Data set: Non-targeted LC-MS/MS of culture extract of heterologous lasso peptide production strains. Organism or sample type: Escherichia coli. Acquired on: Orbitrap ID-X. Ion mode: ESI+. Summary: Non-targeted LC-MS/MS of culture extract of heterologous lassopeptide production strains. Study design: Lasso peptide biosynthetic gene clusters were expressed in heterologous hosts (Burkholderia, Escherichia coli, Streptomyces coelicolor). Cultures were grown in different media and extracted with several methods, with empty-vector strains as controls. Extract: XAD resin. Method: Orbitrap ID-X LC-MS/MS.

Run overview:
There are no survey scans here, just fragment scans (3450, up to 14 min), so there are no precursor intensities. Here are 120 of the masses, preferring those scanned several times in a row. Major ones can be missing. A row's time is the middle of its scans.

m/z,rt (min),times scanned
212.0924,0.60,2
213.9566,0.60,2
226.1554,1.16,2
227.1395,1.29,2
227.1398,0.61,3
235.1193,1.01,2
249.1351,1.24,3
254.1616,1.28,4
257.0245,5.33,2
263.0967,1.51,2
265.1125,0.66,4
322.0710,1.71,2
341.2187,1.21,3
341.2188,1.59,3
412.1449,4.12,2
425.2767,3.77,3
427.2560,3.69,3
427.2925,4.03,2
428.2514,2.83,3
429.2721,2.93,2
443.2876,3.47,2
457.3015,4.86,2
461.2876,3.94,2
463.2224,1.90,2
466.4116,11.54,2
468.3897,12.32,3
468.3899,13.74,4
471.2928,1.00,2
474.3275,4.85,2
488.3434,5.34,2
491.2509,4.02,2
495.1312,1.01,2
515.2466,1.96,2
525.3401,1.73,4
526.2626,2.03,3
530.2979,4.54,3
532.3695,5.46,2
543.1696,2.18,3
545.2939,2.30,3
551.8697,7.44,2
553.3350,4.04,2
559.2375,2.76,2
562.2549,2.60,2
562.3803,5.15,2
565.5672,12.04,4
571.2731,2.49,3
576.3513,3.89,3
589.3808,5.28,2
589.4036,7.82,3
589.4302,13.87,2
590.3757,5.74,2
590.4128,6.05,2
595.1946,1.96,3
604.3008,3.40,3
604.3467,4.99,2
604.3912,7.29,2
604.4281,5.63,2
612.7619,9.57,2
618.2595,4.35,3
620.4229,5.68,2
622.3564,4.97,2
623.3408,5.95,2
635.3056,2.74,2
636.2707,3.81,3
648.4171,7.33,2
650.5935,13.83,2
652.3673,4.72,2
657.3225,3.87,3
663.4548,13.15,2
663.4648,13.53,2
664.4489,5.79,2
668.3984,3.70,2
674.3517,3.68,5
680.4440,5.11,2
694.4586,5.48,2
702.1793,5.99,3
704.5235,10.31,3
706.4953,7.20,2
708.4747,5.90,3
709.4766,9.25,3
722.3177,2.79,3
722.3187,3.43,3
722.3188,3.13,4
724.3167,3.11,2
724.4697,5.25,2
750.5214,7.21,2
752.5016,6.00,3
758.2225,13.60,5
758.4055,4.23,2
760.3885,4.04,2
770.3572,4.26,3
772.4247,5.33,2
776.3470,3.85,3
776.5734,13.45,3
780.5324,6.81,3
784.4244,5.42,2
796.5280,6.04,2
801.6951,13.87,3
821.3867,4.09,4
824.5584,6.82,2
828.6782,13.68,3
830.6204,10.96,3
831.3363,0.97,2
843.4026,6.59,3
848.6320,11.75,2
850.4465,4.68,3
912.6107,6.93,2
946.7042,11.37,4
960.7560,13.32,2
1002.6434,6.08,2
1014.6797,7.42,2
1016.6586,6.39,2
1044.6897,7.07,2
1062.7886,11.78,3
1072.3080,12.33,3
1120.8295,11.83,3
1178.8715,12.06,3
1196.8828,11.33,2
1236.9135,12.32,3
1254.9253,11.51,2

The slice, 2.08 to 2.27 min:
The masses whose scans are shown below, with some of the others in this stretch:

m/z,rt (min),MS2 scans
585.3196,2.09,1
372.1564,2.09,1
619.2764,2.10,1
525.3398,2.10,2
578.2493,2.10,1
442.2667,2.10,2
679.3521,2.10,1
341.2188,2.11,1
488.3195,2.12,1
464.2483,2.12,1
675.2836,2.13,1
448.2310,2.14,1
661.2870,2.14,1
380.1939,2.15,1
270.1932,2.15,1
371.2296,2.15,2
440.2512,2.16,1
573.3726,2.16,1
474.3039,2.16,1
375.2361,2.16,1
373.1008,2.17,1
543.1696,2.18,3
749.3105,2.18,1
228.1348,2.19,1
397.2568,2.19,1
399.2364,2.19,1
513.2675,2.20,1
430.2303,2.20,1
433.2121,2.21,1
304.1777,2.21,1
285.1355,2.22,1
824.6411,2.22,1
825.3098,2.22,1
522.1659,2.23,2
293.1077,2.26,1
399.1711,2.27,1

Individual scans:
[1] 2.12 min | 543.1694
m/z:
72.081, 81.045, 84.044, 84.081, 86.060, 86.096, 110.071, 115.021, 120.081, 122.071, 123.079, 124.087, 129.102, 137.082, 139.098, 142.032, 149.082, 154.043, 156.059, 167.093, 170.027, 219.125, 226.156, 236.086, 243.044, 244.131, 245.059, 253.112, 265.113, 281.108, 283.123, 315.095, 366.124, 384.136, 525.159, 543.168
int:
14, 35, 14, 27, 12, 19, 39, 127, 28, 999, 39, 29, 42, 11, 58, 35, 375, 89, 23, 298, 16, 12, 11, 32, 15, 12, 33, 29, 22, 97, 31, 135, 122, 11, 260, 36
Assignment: Mass differences fit H2O to 525.159. Small ions: 149.082 C7H9N4+, 139.098 C6H11N4+, 122.071 C6H8N3+. Formula: undetermined. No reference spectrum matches.

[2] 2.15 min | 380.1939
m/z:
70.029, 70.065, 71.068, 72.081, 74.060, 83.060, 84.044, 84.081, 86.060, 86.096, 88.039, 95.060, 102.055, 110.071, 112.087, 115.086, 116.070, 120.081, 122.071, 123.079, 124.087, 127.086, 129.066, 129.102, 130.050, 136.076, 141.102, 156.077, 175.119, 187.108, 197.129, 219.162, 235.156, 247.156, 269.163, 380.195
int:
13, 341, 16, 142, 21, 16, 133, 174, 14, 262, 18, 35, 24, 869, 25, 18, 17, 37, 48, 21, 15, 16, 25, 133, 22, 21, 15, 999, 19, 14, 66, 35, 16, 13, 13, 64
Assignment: Best ion formula, uncertain: C17H26N5O5+. Estimated probability 0.74.
Peak assignments:
- 70.065: C4H8N+
- 72.081: C4H10N+
- 84.044: C4H6NO+
- 84.081: C5H10N+
- 86.096: C5H12N+
- 110.071: C5H8N3+
- 122.071: C6H8N3+
- 129.102: C6H13N2O+
- 156.077: C6H10N3O2+
- 197.129: C10H17N2O2+ (C7H9N3O3 lost)
- 380.195: C17H26N5O5+ (precursor)

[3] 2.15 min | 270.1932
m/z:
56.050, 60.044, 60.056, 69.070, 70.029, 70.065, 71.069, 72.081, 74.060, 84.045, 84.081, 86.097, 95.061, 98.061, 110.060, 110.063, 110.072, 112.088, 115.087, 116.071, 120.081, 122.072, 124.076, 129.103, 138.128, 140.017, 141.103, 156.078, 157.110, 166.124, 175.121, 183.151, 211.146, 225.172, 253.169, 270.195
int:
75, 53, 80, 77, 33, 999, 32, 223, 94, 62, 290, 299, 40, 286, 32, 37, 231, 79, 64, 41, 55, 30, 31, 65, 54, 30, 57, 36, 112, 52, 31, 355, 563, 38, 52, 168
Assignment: Likely formula C12H23N5O2 ([M+H]+, ion C12H24N5O2+). Estimated probability 0.92. Class: Carboxylic acids and derivatives.
Peak assignments:
- 56.050: C3H6N+
- 60.044: C2H6NO+
- 69.070: C5H9+
- 70.065: C4H8N+
- 72.081: C4H10N+ (C8H14N4O2 lost)
- 74.060: C3H8NO+ (C9H16N4O lost)
- 84.045: C4H6NO+ (C8H18N4O lost)
- 84.081: C5H10N+ (C7H14N4O2 lost)
- 86.097: C5H12N+ (C7H12N4O2 lost)
- 98.061: C5H8NO+ (C7H16N4O lost)
- 110.072: C5H8N3+ (C7H16N2O2 lost)
- 112.088: C5H10N3+ (C7H14N2O2 lost)
- 115.087: C5H11N2O+ (C7H13N3O lost)
- 116.071: C5H10NO2+ (C7H14N4 lost)
- 120.081: C8H10N+ (C4H14N4O2 lost)
- 129.103: C6H13N2O+ (C6H11N3O lost)
- 138.128: C9H16N+ (C3H8N4O2 lost)
- 141.103: C7H13N2O+ (C5H11N3O lost)
- 166.124: C10H16NO+ (C2H8N4O lost)
- 270.195: C12H24N5O2+ (precursor)
Ranked candidates for C12H23N5O2 [M+H]+:
- cyclo(L-Leu-Arg), CC(C)CC1NC(=O)C(CCCNC(=N)N)NC1=O (0.19)
- CCC(C)C1NC(=O)C(CCCNC(=N)N)NC1=O (in silico) (0.07)
- other (0.74)

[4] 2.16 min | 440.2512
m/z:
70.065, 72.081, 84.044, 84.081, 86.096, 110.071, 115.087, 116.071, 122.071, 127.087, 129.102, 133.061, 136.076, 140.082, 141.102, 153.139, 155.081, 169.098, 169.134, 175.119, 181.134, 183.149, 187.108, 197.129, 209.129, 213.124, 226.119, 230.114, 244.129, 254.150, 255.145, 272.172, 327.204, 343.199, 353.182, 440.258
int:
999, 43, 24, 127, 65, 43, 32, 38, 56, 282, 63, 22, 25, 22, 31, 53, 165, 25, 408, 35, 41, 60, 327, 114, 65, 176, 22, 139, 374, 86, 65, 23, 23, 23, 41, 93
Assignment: Likely formula C20H33N5O6 ([M+H]+, ion C20H34N5O6+). Estimated probability 0.95.
Peak assignments:
- 70.065: C4H8N+
- 72.081: C4H10N+
- 84.081: C5H10N+
- 86.096: C5H12N+
- 110.071: C5H8N3+
- 122.071: C6H8N3+
- 127.087: C6H11N2O+
- 129.102: C6H13N2O+
- 153.139: C9H17N2+
- 155.081: C7H11N2O2+
- 169.134: C9H17N2O+
- 181.134: C10H17N2O+
- 183.149: C10H19N2O+
- 187.108: C8H15N2O3+
- 197.129: C10H17N2O2+
- 209.129: C11H17N2O2+
- 213.124: C10H17N2O3+
- 230.114: C9H16N3O4+
- 244.129: C10H18N3O4+ (C10H16N2O2 lost)
- 254.150: C12H20N3O3+ (C8H14N2O3 lost)
- 255.145: C11H19N4O3+ (C9H15NO3 lost)
- 353.182: C16H25N4O5+ (C4H9NO lost)
Ranked candidates for C20H33N5O6 [M+H]+:
- CC(NC(=O)C1CCCN1C(=O)CNC(=O)C(NC(=O)C1CCCN1)C(C)C)C(=O)O (in silico) (0.20)
- other (0.80)

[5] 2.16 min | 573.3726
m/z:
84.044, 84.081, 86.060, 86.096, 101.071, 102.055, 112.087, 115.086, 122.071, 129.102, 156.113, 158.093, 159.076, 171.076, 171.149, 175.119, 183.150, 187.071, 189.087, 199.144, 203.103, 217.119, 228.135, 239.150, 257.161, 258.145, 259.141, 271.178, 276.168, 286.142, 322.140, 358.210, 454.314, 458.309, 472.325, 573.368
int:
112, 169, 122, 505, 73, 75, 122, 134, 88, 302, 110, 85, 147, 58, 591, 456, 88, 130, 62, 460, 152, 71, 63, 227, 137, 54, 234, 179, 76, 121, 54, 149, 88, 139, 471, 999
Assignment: Small ions: 171.149 C9H19N2O+, 171.076 C7H11N2O3+, 159.076 C6H11N2O3+, 156.113 C7H14N3O+, 129.102 C6H13N2O+, 122.071 C6H8N3+, 115.086 C5H11N2O+, 112.087 C5H10N3+, 102.055 C4H8NO2+, 101.071 C4H9N2O+, 86.096 C5H12N+, 86.060 C4H8NO+, 84.081 C5H10N+, 84.044 C4H6NO+. Possible markers: 86.096 (leucine or isoleucine immonium), 84.081 (lysine or pipecolate immonium), 84.044 (glutamate or glutamine fragment). Formula: undetermined. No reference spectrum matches.

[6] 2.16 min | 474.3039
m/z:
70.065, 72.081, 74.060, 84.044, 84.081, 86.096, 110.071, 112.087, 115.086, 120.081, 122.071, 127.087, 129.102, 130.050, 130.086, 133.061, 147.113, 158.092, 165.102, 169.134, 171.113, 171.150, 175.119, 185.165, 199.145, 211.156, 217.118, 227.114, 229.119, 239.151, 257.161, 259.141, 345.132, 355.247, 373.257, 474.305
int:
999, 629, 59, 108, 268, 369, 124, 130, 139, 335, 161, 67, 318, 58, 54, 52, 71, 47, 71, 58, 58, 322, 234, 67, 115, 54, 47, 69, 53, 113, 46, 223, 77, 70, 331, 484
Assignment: Small ions: 171.150 C9H19N2O+, 169.134 C9H17N2O+, 147.113 C6H15N2O2+, 130.086 C6H12NO2+, 130.050 C5H8NO3+, 129.102 C6H13N2O+, 127.087 C6H11N2O+, 122.071 C6H8N3+, 120.081 C8H10N+, 115.086 C5H11N2O+, 112.087 C5H10N3+, 110.071 C5H8N3+, 86.096 C5H12N+, 84.081 C5H10N+, 84.044 C4H6NO+, 74.060 C3H8NO+, 72.081 C4H10N+, 70.065 C4H8N+. Possible markers: 120.081 (phenylalanine immonium), 86.096 (leucine or isoleucine immonium), 84.081 (lysine or pipecolate immonium). Formula: undetermined. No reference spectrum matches.

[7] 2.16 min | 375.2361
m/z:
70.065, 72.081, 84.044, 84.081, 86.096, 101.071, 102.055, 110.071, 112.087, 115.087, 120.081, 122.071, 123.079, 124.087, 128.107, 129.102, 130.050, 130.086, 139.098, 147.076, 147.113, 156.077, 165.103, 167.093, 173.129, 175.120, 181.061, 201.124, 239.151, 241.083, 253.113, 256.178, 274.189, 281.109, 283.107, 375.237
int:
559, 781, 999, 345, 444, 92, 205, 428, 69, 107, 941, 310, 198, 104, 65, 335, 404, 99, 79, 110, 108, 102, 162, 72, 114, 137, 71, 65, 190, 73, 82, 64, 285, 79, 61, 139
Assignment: Best ion formula, uncertain: C15H31N6O5+. Estimated probability 0.54.
Peak assignments:
- 70.065: C4H8N+
- 72.081: C4H10N+
- 84.044: C4H6NO+
- 84.081: C5H10N+
- 86.096: C5H12N+
- 101.071: C4H9N2O+
- 102.055: C4H8NO2+
- 110.071: C5H8N3+
- 112.087: C5H10N3+
- 115.087: C5H11N2O+
- 120.081: C8H10N+
- 122.071: C6H8N3+
- 123.079: C6H9N3+•
- 124.087: C6H10N3+
- 128.107: C7H14NO+
- 129.102: C6H13N2O+
- 130.050: C5H8NO3+
- 130.086: C6H12NO2+
- 139.098: C6H11N4+
- 147.076: C5H11N2O3+
- 147.113: C6H15N2O2+
- 156.077: C6H10N3O2+
- 165.103: C9H13N2O+
- 167.093: C7H11N4O+
- 173.129: C8H17N2O2+
- 175.120: C6H15N4O2+
- 181.061: C8H9N2O3+
- 201.124: C9H17N2O3+ (C6H14N4O2 lost)
- 239.151: C11H19N4O2+ (C4H12N2O3 lost)
- 375.237: C15H31N6O5+ (precursor)

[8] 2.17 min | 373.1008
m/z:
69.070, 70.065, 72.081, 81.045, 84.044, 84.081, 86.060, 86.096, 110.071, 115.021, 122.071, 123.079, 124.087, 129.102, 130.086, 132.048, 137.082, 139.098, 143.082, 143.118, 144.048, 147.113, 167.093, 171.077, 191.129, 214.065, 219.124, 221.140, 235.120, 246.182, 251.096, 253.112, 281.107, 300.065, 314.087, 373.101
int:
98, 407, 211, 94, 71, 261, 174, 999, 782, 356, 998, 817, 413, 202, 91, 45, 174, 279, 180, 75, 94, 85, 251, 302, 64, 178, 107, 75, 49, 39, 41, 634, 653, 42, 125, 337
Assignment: Small ions: 171.077 C7H11N2O3+, 167.093 C7H11N4O+, 147.113 C6H15N2O2+, 143.118 C7H15N2O+, 143.082 C6H11N2O2+, 139.098 C6H11N4+, 137.082 C6H9N4+, 130.086 C6H12NO2+, 129.102 C6H13N2O+, 124.087 C6H10N3+, 122.071 C6H8N3+, 110.071 C5H8N3+, 86.096 C5H12N+, 86.060 C4H8NO+, 84.081 C5H10N+, 84.044 C4H6NO+, 81.045 C4H5N2+, 72.081 C4H10N+, 70.065 C4H8N+, 69.070 C5H9+. Possible markers: 110.071 (histidine immonium), 86.096 (leucine or isoleucine immonium), 84.081 (lysine or pipecolate immonium). Formula candidates: C14H21N4O4S2+ 0.23. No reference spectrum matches.

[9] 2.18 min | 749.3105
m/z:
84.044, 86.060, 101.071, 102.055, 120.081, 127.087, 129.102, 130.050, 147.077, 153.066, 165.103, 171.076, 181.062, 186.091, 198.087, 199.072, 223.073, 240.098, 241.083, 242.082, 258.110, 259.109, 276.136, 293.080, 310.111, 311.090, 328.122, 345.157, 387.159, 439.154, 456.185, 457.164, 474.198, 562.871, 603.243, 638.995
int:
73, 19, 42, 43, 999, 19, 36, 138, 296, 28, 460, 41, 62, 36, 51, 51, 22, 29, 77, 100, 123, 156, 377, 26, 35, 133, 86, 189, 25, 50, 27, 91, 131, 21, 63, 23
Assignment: Likely formula C32H44N8O13 ([M+H]+, ion C32H45N8O13+). Estimated probability 0.88.
Peak assignments:
- 84.044: C4H6NO+
- 101.071: C4H9N2O+
- 102.055: C4H8NO2+
- 120.081: C8H10N+
- 130.050: C5H8NO3+
- 147.077: C5H11N2O3+
- 165.103: C9H13N2O+
- 171.076: C7H11N2O3+
- 181.062: C8H9N2O3+
- 198.087: C8H12N3O3+
- 241.083: C11H9N6O+
- 242.082: C14H12NO3+
- 259.109: C14H15N2O3+
- 276.136: C16H20O4+•
- 328.122: C7H18N7O8+
- 439.154: C12H23N8O10+
- 457.164: C12H25N8O11+
Ranked candidates:
- C=C(NC(=O)C(CCC(N)=O)NC(=O)C(N)Cc1ccccc1)C(=O)NC(CCC(=O)O)C(=O)NC(CCC(=O)O)C(=O)NC(CCC(N)=O)C(=O)O as [M+H]+ (in silico) (0.16)
- NC(=O)CCC(NC(=O)C(CCC(=O)O)NC(=O)C(CCC(=O)O)NC(=O)C(CO)NC(=O)C(CCC(N)=O)NC(=O)C(N)Cc1ccccc1)C(=O)O as [M+H-H2O]+ (0.10)
- other (0.74)

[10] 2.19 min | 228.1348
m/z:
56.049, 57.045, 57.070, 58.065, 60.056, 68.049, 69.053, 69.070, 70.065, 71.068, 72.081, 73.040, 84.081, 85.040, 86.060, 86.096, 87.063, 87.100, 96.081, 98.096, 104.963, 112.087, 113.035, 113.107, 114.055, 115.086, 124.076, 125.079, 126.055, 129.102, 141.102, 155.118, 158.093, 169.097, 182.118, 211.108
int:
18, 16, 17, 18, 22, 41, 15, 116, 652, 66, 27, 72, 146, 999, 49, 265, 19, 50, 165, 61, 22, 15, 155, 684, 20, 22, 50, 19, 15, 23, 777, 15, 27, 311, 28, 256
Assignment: Likely formula C10H17N3O3 ([M+H]+, ion C10H18N3O3+). Estimated probability 0.85.
Peak assignments:
- 68.049: C4H6N+ (C6H12N2O3 lost)
- 69.070: C5H9+ (C5H9N3O3 lost)
- 70.065: C4H8N+ (C6H10N2O3 lost)
- 73.040: C2H5N2O+ (C8H13NO2 lost)
- 84.081: C5H10N+ (C5H8N2O3 lost)
- 85.040: C3H5N2O+ (C7H13NO2 lost)
- 86.060: C4H8NO+ (C6H10N2O2 lost)
- 86.096: C5H12N+ (C5H6N2O3 lost)
- 96.081: C6H10N+ (C4H8N2O3 lost)
- 98.096: C6H12N+ (C4H6N2O3 lost)
- 113.035: C4H5N2O2+ (C6H13NO lost)
- 113.107: C6H13N2+ (C4H5NO3 lost)
- 124.076: C7H10NO+ (C3H8N2O2 lost)
- 141.102: C7H13N2O+ (C3H5NO2 lost)
- 169.097: C8H13N2O2+ (C2H5NO lost)
- 211.108: C10H15N2O3+ (NH3 lost)
Ranked candidates for C10H17N3O3 [M+H]+:
- Cordycedipeptide A, CCC(C)C1NC(=O)C(CC(N)=O)NC1=O (0.39)
- CC(C)CC1NC(=O)C(CC(N)=O)NC1=O (0.20)
- other (0.41)

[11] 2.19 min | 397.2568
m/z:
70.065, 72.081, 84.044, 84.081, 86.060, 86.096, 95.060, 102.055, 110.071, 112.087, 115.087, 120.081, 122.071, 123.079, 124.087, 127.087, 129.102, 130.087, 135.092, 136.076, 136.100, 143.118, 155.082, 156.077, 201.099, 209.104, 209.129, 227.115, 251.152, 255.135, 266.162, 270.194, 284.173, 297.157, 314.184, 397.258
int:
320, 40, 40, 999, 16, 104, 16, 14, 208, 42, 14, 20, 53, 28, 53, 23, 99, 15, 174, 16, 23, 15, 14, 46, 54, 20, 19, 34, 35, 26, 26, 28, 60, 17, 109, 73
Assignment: Best ion formula, uncertain: C18H33N6O4+. This spectrum alone may not be enough to confirm it. Estimated probability 0.56.
Peak assignments:
- 70.065: C4H8N+
- 84.081: C5H10N+
- 86.096: C5H12N+
- 110.071: C5H8N3+
- 112.087: C5H10N3+
- 122.071: C6H8N3+
- 124.087: C6H10N3+
- 129.102: C6H13N2O+
- 135.092: C8H11N2+
- 156.077: C6H10N3O2+
- 201.099: C7H13N4O3+ (C11H20N2O lost)
- 314.184: C13H24N5O4+ (C5H9N lost)
- 397.258: C18H33N6O4+ (precursor)

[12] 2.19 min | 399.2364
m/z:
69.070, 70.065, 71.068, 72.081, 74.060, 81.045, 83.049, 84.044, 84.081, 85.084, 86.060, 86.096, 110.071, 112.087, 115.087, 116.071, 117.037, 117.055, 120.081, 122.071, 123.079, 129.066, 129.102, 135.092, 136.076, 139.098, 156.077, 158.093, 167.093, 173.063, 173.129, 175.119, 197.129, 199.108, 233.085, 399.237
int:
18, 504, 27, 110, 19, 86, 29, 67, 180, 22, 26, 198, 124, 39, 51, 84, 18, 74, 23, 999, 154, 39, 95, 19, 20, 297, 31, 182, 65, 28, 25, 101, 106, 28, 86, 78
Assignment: Best ion formula, uncertain: C17H31N6O5+. A better scan would help confirm this. Estimated probability 0.61.
Peak assignments:
- 70.065: C4H8N+
- 72.081: C4H10N+
- 81.045: C4H5N2+
- 84.044: C4H6NO+
- 84.081: C5H10N+
- 86.096: C5H12N+
- 110.071: C5H8N3+
- 115.087: C5H11N2O+
- 116.071: C5H10NO2+
- 117.055: C5H9O3+
- 122.071: C6H8N3+
- 123.079: C6H9N3+•
- 129.102: C6H13N2O+
- 139.098: C6H11N4+
- 158.093: C6H12N3O2+
- 167.093: C7H11N4O+
- 175.119: C6H15N4O2+
- 197.129: C10H17N2O2+
- 399.237: C17H31N6O5+ (precursor)
Ranked candidates for C17H30N6O5 [M+H]+:
- CC(C)CC(NC(=O)C1CCCN1)C(=O)NC(CC(N)=O)C(=O)NCC(N)=O (in silico) (0.11)
- other (0.89)

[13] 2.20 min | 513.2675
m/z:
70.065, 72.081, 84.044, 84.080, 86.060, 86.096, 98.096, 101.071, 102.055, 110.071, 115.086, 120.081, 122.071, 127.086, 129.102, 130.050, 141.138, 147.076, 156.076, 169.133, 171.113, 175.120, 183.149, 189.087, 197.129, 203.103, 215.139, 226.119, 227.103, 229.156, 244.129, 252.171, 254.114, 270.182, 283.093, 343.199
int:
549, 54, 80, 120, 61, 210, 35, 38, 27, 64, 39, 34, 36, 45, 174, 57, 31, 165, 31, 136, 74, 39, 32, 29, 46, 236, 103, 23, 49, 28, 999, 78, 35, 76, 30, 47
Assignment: Likely formula C22H36N6O8 ([M+H]+, ion C22H37N6O8+). A better scan would help confirm this. Estimated probability 0.73.
Peak assignments:
- 70.065: C4H8N+
- 72.081: C4H10N+
- 84.044: C4H6NO+
- 84.080: C5H10N+
- 86.060: C4H8NO+
- 86.096: C5H12N+
- 110.071: C5H8N3+
- 127.086: C6H11N2O+
- 129.102: C6H13N2O+
- 130.050: C5H8NO3+
- 147.076: C5H11N2O3+
- 169.133: C9H17N2O+
- 171.113: C8H15N2O2+
- 197.129: C10H17N2O2+
- 203.103: C8H15N2O4+
- 215.139: C10H19N2O3+
- 227.103: C10H15N2O4+
- 244.129: C10H18N3O4+
- 252.171: C13H22N3O2+
- 270.182: C13H24N3O3+
Ranked candidates for C22H36N6O8 [M+H]+:
- CC(C)C(NC(=O)C1CCCN1C(=O)CN)C(=O)NCC(=O)N1CCCC1C(=O)NC(CO)C(=O)O (0.11)
- CC(NC(=O)C1CC(O)CN1C(=O)CNC(=O)C(NC(=O)C1CCCN1C(=O)CN)C(C)C)C(=O)O (in silico) (0.07)
- other (0.82)

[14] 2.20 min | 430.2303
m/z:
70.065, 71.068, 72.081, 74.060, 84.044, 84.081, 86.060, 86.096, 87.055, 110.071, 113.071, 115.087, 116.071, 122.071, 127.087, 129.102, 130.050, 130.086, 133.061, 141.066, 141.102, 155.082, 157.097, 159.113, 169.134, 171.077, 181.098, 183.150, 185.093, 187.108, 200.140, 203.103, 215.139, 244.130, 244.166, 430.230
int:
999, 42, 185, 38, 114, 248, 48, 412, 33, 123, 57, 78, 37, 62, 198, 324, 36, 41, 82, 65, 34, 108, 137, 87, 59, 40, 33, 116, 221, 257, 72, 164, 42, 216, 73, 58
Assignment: Best ion formula, uncertain: C18H32N5O7+. Estimated probability 0.69.
Peak assignments:
- 70.065: C4H8N+
- 72.081: C4H10N+
- 84.044: C4H6NO+
- 84.081: C5H10N+
- 86.060: C4H8NO+
- 86.096: C5H12N+
- 110.071: C5H8N3+
- 113.071: C5H9N2O+
- 115.087: C5H11N2O+
- 122.071: C6H8N3+
- 127.087: C6H11N2O+
- 129.102: C6H13N2O+
- 130.086: C6H12NO2+
- 133.061: C4H9N2O3+
- 141.066: C6H9N2O2+
- 155.082: C7H11N2O2+
- 157.097: C7H13N2O2+
- 159.113: C7H15N2O2+
- 169.134: C9H17N2O+
- 171.077: C7H11N2O3+
- 183.150: C10H19N2O+
- 185.093: C8H13N2O3+
- 187.108: C8H15N2O3+
- 200.140: C9H18N3O2+
- 203.103: C8H15N2O4+
- 215.139: C10H19N2O3+
- 244.130: C10H18N3O4+ (C8H14N2O3 lost)
- 244.166: C11H22N3O3+ (C7H10N2O4 lost)
- 430.230: C18H32N5O7+ (precursor)

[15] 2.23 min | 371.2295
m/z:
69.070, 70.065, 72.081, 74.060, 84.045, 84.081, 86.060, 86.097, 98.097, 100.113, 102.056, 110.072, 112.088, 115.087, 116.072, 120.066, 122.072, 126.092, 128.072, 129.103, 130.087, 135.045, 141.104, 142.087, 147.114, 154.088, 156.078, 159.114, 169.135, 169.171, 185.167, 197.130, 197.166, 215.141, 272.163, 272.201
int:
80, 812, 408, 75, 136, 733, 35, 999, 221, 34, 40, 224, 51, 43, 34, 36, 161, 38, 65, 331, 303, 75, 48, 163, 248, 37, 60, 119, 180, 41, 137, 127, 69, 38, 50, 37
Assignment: Likely formula C17H30N4O5 ([M+H]+, ion C17H31N4O5+). Estimated probability 0.89.
Peak assignments:
- 69.070: C5H9+
- 70.065: C4H8N+
- 72.081: C4H10N+
- 74.060: C3H8NO+
- 84.045: C4H6NO+
- 84.081: C5H10N+
- 86.097: C5H12N+
- 98.097: C6H12N+
- 110.072: C5H8N3+
- 112.088: C5H10N3+
- 115.087: C5H11N2O+
- 122.072: C6H8N3+
- 128.072: C6H10NO2+
- 129.103: C6H13N2O+
- 130.087: C6H12NO2+
- 142.087: C7H12NO2+

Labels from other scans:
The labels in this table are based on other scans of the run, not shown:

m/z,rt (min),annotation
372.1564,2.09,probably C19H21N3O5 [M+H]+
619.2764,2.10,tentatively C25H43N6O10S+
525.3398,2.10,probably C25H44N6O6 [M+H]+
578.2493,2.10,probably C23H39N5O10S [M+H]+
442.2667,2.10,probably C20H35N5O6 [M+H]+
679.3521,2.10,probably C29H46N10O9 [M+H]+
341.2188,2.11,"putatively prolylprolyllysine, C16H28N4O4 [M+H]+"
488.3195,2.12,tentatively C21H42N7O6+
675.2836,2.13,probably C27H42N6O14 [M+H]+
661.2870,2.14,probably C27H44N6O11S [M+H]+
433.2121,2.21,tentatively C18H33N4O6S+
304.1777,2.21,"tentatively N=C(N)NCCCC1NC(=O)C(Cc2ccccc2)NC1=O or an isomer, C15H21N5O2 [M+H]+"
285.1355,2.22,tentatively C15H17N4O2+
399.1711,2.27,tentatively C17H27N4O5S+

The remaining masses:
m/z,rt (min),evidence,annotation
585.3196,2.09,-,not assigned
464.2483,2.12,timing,probably [M+Na]+ of the molecule that gives 442.2667 (C20H35N5O6)
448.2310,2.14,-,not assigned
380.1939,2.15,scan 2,tentatively C17H26N5O5+
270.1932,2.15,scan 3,probably C12H23N5O2 [M+H]+
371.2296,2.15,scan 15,probably C17H30N4O5 [M+H]+
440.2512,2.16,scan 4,probably C20H33N5O6 [M+H]+
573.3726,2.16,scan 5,not assigned
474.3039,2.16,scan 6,not assigned
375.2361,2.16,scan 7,tentatively C15H31N6O5+
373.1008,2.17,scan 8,not assigned
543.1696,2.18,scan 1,not assigned
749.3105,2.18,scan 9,probably C32H44N8O13 [M+H]+
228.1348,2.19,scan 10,probably C10H17N3O3 [M+H]+
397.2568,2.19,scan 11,tentatively C18H33N6O4+
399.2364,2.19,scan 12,tentatively C17H31N6O5+
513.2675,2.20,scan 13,probably C22H36N6O8 [M+H]+
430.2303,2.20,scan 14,tentatively C18H32N5O7+
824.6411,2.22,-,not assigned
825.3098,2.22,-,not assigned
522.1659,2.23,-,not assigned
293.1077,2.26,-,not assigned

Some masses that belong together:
- At 2.10 min, 2 masses probably come from one molecule, C20H35N5O6: 442.2667 [M+H]+ and 464.2483 [M+Na]+.